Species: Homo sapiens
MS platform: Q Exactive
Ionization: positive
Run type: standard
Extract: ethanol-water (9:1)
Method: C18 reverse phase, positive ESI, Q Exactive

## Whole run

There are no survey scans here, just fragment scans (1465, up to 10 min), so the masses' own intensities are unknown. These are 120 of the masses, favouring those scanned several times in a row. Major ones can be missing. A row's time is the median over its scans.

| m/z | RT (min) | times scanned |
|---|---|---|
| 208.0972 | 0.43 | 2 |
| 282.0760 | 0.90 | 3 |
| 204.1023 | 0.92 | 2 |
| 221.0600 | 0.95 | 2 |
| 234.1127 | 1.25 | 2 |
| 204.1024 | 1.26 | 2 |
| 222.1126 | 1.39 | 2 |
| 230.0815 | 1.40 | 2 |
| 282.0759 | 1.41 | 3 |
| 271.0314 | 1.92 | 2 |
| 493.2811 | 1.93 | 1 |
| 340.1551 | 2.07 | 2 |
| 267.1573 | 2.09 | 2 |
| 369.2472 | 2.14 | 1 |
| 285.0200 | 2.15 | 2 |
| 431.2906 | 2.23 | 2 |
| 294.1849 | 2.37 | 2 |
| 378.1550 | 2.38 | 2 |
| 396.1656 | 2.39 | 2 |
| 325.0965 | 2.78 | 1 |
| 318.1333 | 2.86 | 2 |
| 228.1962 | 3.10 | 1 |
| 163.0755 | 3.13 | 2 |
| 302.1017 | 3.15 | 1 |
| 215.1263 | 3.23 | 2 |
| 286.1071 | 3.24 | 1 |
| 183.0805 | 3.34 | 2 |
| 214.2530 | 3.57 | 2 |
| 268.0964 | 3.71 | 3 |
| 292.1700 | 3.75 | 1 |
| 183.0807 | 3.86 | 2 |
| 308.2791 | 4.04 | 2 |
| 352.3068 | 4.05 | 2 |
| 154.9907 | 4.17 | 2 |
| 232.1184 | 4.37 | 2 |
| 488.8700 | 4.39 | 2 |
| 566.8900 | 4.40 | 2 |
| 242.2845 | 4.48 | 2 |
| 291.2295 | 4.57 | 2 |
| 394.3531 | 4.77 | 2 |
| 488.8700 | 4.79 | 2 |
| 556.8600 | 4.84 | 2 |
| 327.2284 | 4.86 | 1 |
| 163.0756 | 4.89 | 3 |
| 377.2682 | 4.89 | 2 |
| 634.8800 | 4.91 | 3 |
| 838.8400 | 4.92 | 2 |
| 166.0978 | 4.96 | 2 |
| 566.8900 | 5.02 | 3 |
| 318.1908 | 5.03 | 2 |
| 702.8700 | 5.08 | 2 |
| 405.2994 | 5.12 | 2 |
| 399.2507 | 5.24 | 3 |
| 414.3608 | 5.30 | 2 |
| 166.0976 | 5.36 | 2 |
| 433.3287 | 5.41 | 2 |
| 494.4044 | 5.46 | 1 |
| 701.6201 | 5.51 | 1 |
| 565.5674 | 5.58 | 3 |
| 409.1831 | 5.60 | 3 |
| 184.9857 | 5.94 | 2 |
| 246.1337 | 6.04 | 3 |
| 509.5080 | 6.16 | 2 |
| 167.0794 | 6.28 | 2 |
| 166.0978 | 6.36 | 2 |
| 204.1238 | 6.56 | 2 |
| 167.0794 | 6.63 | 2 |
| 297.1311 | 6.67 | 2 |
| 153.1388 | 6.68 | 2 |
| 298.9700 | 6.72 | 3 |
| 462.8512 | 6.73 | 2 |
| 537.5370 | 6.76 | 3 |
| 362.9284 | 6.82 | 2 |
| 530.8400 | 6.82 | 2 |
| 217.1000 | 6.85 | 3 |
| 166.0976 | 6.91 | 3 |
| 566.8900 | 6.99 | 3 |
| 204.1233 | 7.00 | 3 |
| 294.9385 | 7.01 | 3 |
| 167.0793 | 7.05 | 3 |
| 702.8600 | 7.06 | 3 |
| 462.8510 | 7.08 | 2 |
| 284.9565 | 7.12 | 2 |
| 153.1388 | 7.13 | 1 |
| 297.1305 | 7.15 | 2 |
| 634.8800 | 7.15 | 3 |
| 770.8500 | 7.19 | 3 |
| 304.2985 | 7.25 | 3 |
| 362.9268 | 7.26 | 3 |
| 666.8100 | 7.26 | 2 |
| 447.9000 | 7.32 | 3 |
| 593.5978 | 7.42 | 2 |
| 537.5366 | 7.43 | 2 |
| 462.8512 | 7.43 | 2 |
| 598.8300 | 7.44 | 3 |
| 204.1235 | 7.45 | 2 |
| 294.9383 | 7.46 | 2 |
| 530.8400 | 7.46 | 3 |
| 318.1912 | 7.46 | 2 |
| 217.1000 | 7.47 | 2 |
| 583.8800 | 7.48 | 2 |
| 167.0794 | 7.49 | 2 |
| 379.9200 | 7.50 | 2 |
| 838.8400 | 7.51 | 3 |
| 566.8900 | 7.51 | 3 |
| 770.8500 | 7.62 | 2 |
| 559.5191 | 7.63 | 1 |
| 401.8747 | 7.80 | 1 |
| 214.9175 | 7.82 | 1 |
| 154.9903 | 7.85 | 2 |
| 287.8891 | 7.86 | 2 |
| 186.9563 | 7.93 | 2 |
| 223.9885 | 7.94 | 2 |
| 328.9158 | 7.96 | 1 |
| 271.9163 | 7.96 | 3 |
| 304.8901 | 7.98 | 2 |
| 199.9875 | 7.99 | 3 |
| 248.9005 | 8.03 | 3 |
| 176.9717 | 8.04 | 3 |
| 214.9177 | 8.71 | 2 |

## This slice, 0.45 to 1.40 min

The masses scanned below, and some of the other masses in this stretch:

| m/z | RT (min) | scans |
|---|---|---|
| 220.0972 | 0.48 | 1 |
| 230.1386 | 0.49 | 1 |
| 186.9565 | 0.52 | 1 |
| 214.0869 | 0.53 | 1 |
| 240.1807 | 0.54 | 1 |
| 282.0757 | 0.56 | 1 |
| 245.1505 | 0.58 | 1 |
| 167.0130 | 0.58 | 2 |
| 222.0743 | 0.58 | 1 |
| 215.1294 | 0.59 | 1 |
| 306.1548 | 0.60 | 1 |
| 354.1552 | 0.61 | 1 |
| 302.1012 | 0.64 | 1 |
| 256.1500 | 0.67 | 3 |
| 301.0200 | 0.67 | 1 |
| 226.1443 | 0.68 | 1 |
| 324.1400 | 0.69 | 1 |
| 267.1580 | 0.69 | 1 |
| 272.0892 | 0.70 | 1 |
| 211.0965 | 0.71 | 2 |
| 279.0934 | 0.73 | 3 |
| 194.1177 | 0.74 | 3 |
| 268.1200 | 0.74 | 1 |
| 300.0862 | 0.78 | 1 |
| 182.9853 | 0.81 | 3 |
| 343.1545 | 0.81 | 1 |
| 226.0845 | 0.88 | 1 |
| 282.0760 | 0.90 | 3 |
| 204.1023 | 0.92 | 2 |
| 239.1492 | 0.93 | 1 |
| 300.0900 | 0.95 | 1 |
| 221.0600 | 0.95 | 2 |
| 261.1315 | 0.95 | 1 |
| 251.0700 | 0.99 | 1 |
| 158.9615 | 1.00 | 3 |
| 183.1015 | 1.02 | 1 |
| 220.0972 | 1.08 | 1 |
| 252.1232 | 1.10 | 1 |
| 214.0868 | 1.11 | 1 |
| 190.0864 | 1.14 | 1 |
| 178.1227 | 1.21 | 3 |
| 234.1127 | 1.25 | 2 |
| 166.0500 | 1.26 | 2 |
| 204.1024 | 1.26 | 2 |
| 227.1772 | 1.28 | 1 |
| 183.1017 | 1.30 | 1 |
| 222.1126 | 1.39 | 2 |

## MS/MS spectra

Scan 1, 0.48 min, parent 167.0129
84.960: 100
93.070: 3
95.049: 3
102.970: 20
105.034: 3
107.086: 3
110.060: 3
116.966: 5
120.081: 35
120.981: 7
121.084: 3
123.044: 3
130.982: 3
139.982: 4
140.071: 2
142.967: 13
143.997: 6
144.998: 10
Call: Probably not a sample metabolite as such: calcium adduct ion, CaC5H7N2O2+.

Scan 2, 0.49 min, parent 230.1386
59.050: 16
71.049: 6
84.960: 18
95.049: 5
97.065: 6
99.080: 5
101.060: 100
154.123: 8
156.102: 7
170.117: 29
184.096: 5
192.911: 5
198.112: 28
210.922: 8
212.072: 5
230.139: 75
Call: Mass differences fit CH4O to 198.112, C2H4O2 to 170.117. Ion C11H20NO4+, likely [M+H]+ of C11H19NO4; structure open.

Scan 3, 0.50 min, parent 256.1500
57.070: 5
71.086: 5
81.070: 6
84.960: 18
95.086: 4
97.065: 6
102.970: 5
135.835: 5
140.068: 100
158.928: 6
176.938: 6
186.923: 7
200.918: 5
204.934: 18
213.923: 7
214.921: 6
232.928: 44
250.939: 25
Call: By mass alone: 81.070 C6H9+, 71.086 C5H11+. No confident formula. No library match.

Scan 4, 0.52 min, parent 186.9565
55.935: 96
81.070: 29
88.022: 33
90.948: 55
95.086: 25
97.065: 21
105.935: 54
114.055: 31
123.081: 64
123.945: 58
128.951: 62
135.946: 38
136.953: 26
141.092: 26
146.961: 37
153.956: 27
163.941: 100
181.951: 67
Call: Likely inorganic or metal-containing ion.

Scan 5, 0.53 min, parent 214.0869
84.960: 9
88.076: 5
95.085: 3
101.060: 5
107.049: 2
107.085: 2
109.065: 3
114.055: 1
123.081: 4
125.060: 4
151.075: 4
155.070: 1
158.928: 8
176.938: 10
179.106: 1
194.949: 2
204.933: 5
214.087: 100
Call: By mass alone: 88.076 C4H10NO+. No confident formula. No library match.

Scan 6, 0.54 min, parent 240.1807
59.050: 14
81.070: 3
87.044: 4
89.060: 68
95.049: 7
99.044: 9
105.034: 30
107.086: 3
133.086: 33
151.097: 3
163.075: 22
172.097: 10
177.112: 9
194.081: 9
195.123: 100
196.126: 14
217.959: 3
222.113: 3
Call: Mass differences fit C2H7N to 195.123. Peaks explained: 195.123 C8H19O5+, 177.112 C8H17O4+, 99.044 C5H7O2+, 95.049 C6H7O+, 89.060 C4H9O2+, 59.050 C3H7O+. Ion C10H26NO5+, likely [M+NH4]+ of C10H22O5; structure open. Class: Organooxygen compounds.
Ranked candidates for C10H22O5 [M+NH4]+: 3,6,9,12-Tetraoxatetradecan-1-ol, CCOCCOCCOCCOCCO, p=16% | not listed, p=84%

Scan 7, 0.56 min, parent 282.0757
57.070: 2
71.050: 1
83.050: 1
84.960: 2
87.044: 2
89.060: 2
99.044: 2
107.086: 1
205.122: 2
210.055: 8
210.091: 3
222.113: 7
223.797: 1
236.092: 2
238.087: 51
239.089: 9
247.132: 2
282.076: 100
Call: Mass differences fit CO2 to 238.087. Fragments: 238.087 C15H12NO2+, 210.091 C14H12NO+, 210.055 C13H8NO2+. Ion C16H12NO4+, likely [M+H]+ of C16H11NO4; structure open.

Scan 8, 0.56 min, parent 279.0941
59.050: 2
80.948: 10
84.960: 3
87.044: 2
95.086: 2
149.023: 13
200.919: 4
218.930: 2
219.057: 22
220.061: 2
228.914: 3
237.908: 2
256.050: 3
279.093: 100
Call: The ion is C18H16OP+. This scan alone may not settle the call.

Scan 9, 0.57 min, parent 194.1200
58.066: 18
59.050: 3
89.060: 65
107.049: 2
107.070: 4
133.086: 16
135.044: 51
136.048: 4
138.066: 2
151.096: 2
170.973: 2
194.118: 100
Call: Ion C11H16NO2+, likely [M+H]+ of C11H15NO2; structure open.
Ranked candidates for C11H15NO2 [M+H]+: Butyl 4-aminobenzoate, CCCCOC(=O)c1ccc(N)cc1, p=20% | pentyl pyridine-4-carboxylate, CCCCCOC(=O)c1ccncc1, p=4% | not listed, p=76%

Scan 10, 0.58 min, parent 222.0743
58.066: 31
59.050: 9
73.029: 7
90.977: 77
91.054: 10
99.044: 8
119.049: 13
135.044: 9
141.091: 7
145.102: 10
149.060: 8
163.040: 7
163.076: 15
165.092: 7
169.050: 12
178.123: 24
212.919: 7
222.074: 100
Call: Ion formula probably C9H13NNaO4+. This scan alone may not settle the call.

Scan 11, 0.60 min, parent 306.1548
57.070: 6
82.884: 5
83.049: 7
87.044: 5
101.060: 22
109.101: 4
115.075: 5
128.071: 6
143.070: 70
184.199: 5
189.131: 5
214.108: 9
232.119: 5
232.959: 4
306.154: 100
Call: Tentative formulas, best first: C13H24NO7+, score 0.76. Assuming C13H24NO7+: assigned ions: 143.070 C7H11O3+, 101.060 C5H9O2+. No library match.

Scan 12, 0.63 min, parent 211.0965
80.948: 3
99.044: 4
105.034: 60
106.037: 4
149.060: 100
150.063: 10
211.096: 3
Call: Assigned product ions: 149.060 C9H9O2+, 105.034 C7H5O+. [M+H]+ of C11H14O4; a weak lead is 2-(2-Hydroxyethoxy)ethyl benzoate, O=C(OCCOCCO)c1ccccc1 or something close to it. Class: Benzene and substituted derivatives.
Ranked candidates for C11H14O4 [M+H]+: 2-(2-Hydroxyethoxy)ethyl benzoate, O=C(OCCOCCO)c1ccccc1, p=44% | not listed, p=56%

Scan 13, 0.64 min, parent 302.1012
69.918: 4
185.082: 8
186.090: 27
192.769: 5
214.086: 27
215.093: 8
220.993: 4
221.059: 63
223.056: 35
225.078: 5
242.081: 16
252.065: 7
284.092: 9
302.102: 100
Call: Mass differences fit H2O to 284.092, C2H4O2 to 242.081. Peaks explained: 221.059 C15H9O2+, 214.086 C13H12NO2+. Ion formula probably C16H16NO5+.

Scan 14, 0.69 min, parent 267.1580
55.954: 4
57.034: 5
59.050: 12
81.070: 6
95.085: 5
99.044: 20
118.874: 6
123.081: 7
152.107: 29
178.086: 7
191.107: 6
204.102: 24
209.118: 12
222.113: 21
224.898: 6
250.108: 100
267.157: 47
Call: Ion formula probably C15H23O4+. This scan alone may not settle the call. Much of the strong signal is not assigned to this ion.

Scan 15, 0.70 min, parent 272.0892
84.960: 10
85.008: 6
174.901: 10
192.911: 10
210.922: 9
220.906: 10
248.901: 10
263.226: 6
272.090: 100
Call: Likely inorganic or metal-containing ion.

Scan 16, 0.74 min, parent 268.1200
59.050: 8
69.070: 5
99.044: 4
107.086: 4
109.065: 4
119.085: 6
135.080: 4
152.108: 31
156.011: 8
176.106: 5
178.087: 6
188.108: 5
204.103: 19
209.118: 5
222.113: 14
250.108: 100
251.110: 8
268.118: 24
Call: Ion C13H18NO5+, likely [M+H]+ of C13H17NO5; structure open.

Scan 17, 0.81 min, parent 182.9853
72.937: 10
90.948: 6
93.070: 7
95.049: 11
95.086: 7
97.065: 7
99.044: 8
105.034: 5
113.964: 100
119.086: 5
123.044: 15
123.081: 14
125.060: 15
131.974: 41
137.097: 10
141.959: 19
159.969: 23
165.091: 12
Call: Probably not a sample metabolite as such: iron adduct ion, FeC5H7N2O2+. This scan alone may not settle the call.

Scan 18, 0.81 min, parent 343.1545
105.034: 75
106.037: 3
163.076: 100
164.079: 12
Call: Tentatively Di(propylene glycol) dibenzoate, CC(COCC(C)OC(=O)c1ccccc1)OC(=O)c1ccccc1 (C20H22O5, [M+H]+). Class: Benzene and substituted derivatives.
Ranked candidates for C20H22O5 [M+H]+: Di(propylene glycol) dibenzoate, CC(COCC(C)OC(=O)c1ccccc1)OC(=O)c1ccccc1, p=61% | 2-(2-benzoyloxypropoxy)propyl benzoate, CC(COC(=O)c1ccccc1)OCC(C)OC(=O)c1ccccc1, p=11% | 3-(3-benzoyloxypropoxy)propyl benzoate, O=C(OCCCOCCCOC(=O)c1ccccc1)c1ccccc1, p=10% | 2-(1-benzoyloxypropan-2-yloxy)propyl benzoate, CC(COC(=O)c1ccccc1)OC(C)COC(=O)c1ccccc1, p=9% | not listed, p=9%

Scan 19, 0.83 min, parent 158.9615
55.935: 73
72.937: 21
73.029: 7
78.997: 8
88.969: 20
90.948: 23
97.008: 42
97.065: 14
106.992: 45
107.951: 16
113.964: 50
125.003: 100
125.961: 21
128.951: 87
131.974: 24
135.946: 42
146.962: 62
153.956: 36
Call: Likely salt cluster ion.

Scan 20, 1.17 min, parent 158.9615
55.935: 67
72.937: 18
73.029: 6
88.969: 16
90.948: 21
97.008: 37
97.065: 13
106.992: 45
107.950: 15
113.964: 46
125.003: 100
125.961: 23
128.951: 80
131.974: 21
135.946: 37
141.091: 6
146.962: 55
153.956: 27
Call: Likely salt cluster ion.

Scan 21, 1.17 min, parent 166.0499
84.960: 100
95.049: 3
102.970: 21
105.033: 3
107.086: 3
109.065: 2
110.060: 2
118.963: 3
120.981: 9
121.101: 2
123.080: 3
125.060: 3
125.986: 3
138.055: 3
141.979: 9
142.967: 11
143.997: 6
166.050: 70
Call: Ion formula probably C8H8NO3+. This spectrum alone may not be enough to confirm it. Much of the strong signal is not assigned to this ion.

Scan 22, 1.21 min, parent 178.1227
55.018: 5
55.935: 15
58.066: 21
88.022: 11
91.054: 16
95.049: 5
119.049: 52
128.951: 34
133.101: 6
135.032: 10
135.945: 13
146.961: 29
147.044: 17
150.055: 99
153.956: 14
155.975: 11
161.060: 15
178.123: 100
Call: Mass differences fit C3H9N to 119.049. Ion C11H16NO+, likely [M+H]+ of C11H15NO; structure open. Much of the strong signal is not assigned to this ion.

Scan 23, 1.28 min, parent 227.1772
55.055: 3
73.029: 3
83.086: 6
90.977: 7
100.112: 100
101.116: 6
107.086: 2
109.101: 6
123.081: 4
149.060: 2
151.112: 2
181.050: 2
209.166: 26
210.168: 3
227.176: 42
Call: Mass differences fit H2O to 209.166. Tentatively 1,8-diazacyclotetradecane-2,7-dione, O=C1CCCCC(=O)NCCCCCCN1 (C12H22N2O2, [M+H]+).
Ranked candidates for C12H22N2O2 [M+H]+: 1,8-diazacyclotetradecane-2,7-dione, O=C1CCCCC(=O)NCCCCCCN1, p=62% | not listed, p=38%

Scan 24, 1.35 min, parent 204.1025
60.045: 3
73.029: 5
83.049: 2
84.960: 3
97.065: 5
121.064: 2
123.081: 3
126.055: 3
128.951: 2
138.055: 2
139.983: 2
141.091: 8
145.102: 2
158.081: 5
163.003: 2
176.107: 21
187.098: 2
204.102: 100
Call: Mass differences fit CO to 176.107, C6H6 to 126.055. Ion formula probably C12H14NO2+.

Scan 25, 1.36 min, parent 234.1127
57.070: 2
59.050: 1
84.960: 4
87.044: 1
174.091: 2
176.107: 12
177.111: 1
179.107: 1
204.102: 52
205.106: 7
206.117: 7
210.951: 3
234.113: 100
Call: Mass differences fit CO to 206.117, CH2O to 204.102. Ion C13H16NO3+, likely [M+H]+ of C13H15NO3; structure open.

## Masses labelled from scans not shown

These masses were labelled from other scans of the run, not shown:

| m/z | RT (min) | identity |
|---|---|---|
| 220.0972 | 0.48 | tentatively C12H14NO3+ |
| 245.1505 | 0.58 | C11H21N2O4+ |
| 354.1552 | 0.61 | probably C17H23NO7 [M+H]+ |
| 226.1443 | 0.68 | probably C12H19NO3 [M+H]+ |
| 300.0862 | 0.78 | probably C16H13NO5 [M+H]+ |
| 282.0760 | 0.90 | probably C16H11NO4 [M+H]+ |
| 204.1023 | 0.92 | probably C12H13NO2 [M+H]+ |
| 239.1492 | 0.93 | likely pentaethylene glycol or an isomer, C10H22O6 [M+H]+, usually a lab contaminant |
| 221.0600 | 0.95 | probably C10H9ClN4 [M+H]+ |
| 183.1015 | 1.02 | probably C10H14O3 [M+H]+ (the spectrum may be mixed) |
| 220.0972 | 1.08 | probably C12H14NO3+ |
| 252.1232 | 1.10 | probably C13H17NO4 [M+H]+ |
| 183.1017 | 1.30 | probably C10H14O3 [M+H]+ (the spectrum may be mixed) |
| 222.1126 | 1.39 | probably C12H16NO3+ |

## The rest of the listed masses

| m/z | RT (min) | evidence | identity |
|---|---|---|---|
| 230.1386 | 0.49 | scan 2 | probably C11H19NO4 [M+H]+ |
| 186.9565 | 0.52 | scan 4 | probably an inorganic or metal-containing ion |
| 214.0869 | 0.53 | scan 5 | no label |
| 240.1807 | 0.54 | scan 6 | probably C10H22O5 [M+NH4]+ |
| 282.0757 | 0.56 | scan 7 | probably C16H11NO4 [M+H]+ |
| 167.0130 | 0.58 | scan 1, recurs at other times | probably a calcium adduct ion (perhaps background, or a peak's tail) |
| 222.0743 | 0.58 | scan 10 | tentatively C9H13NNaO4+ |
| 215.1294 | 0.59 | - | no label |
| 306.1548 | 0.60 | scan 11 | no label |
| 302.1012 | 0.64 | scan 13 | tentatively C16H16NO5+ |
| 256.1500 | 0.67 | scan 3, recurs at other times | no label (perhaps background, or a peak's tail) |
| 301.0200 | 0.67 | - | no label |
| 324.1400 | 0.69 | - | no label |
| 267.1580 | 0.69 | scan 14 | tentatively C15H23O4+ (the spectrum may be mixed) |
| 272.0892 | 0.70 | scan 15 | probably an inorganic or metal-containing ion |
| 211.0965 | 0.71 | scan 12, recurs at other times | tentatively 2-(2-Hydroxyethoxy)ethyl benzoate or an isomer, C11H14O4 [M+H]+, usually a lab contaminant (perhaps background, or a peak's tail) |
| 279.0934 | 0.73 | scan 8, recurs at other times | probably C18H16OP+ (perhaps background, or a peak's tail) |
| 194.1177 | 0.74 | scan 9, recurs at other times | probably C11H15NO2 [M+H]+ (perhaps background, or a peak's tail) |
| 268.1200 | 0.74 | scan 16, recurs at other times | probably C13H17NO5 [M+H]+ (perhaps background, or a peak's tail) |
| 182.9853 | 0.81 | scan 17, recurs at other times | probably an iron adduct ion (perhaps background, or a peak's tail) |
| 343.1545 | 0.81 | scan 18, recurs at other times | tentatively Di(propylene glycol) dibenzoate, C20H22O5 [M+H]+, usually a lab contaminant (perhaps background, or a peak's tail) |
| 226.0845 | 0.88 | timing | probably [M+Na]+ of the molecule that gives 204.1023 (C12H13NO2) |
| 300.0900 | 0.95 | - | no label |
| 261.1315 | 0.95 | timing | probably [M+Na]+ of the molecule that gives 239.1492 (likely pentaethylene glycol or an isomer), usually a lab contaminant |
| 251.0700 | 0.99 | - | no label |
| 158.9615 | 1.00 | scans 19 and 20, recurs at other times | probably a salt cluster ion (perhaps background, or a peak's tail) |
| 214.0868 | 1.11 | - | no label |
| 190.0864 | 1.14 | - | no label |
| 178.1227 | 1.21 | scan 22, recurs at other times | probably C11H15NO [M+H]+ (the spectrum may be mixed) (perhaps background, or a peak's tail) |
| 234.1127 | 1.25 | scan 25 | probably C13H15NO3 [M+H]+ |
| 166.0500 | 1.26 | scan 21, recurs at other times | tentatively C8H8NO3+ (the spectrum may be mixed) (perhaps background, or a peak's tail) |
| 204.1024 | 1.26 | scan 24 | tentatively C12H14NO2+ |
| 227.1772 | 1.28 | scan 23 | tentatively 1,8-diazacyclotetradecane-2,7-dione, C12H22N2O2 [M+H]+, usually a lab contaminant |

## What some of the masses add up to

- At 0.92 min, 2 masses probably come from one molecule, C12H13NO2: 204.1023 [M+H]+ and 226.0845 [M+Na]+.
- At 0.93 min, 2 masses probably come from one molecule, likely pentaethylene glycol or an isomer (C10H22O6), usually a lab contaminant: 239.1492 [M+H]+ and 261.1315 [M+Na]+.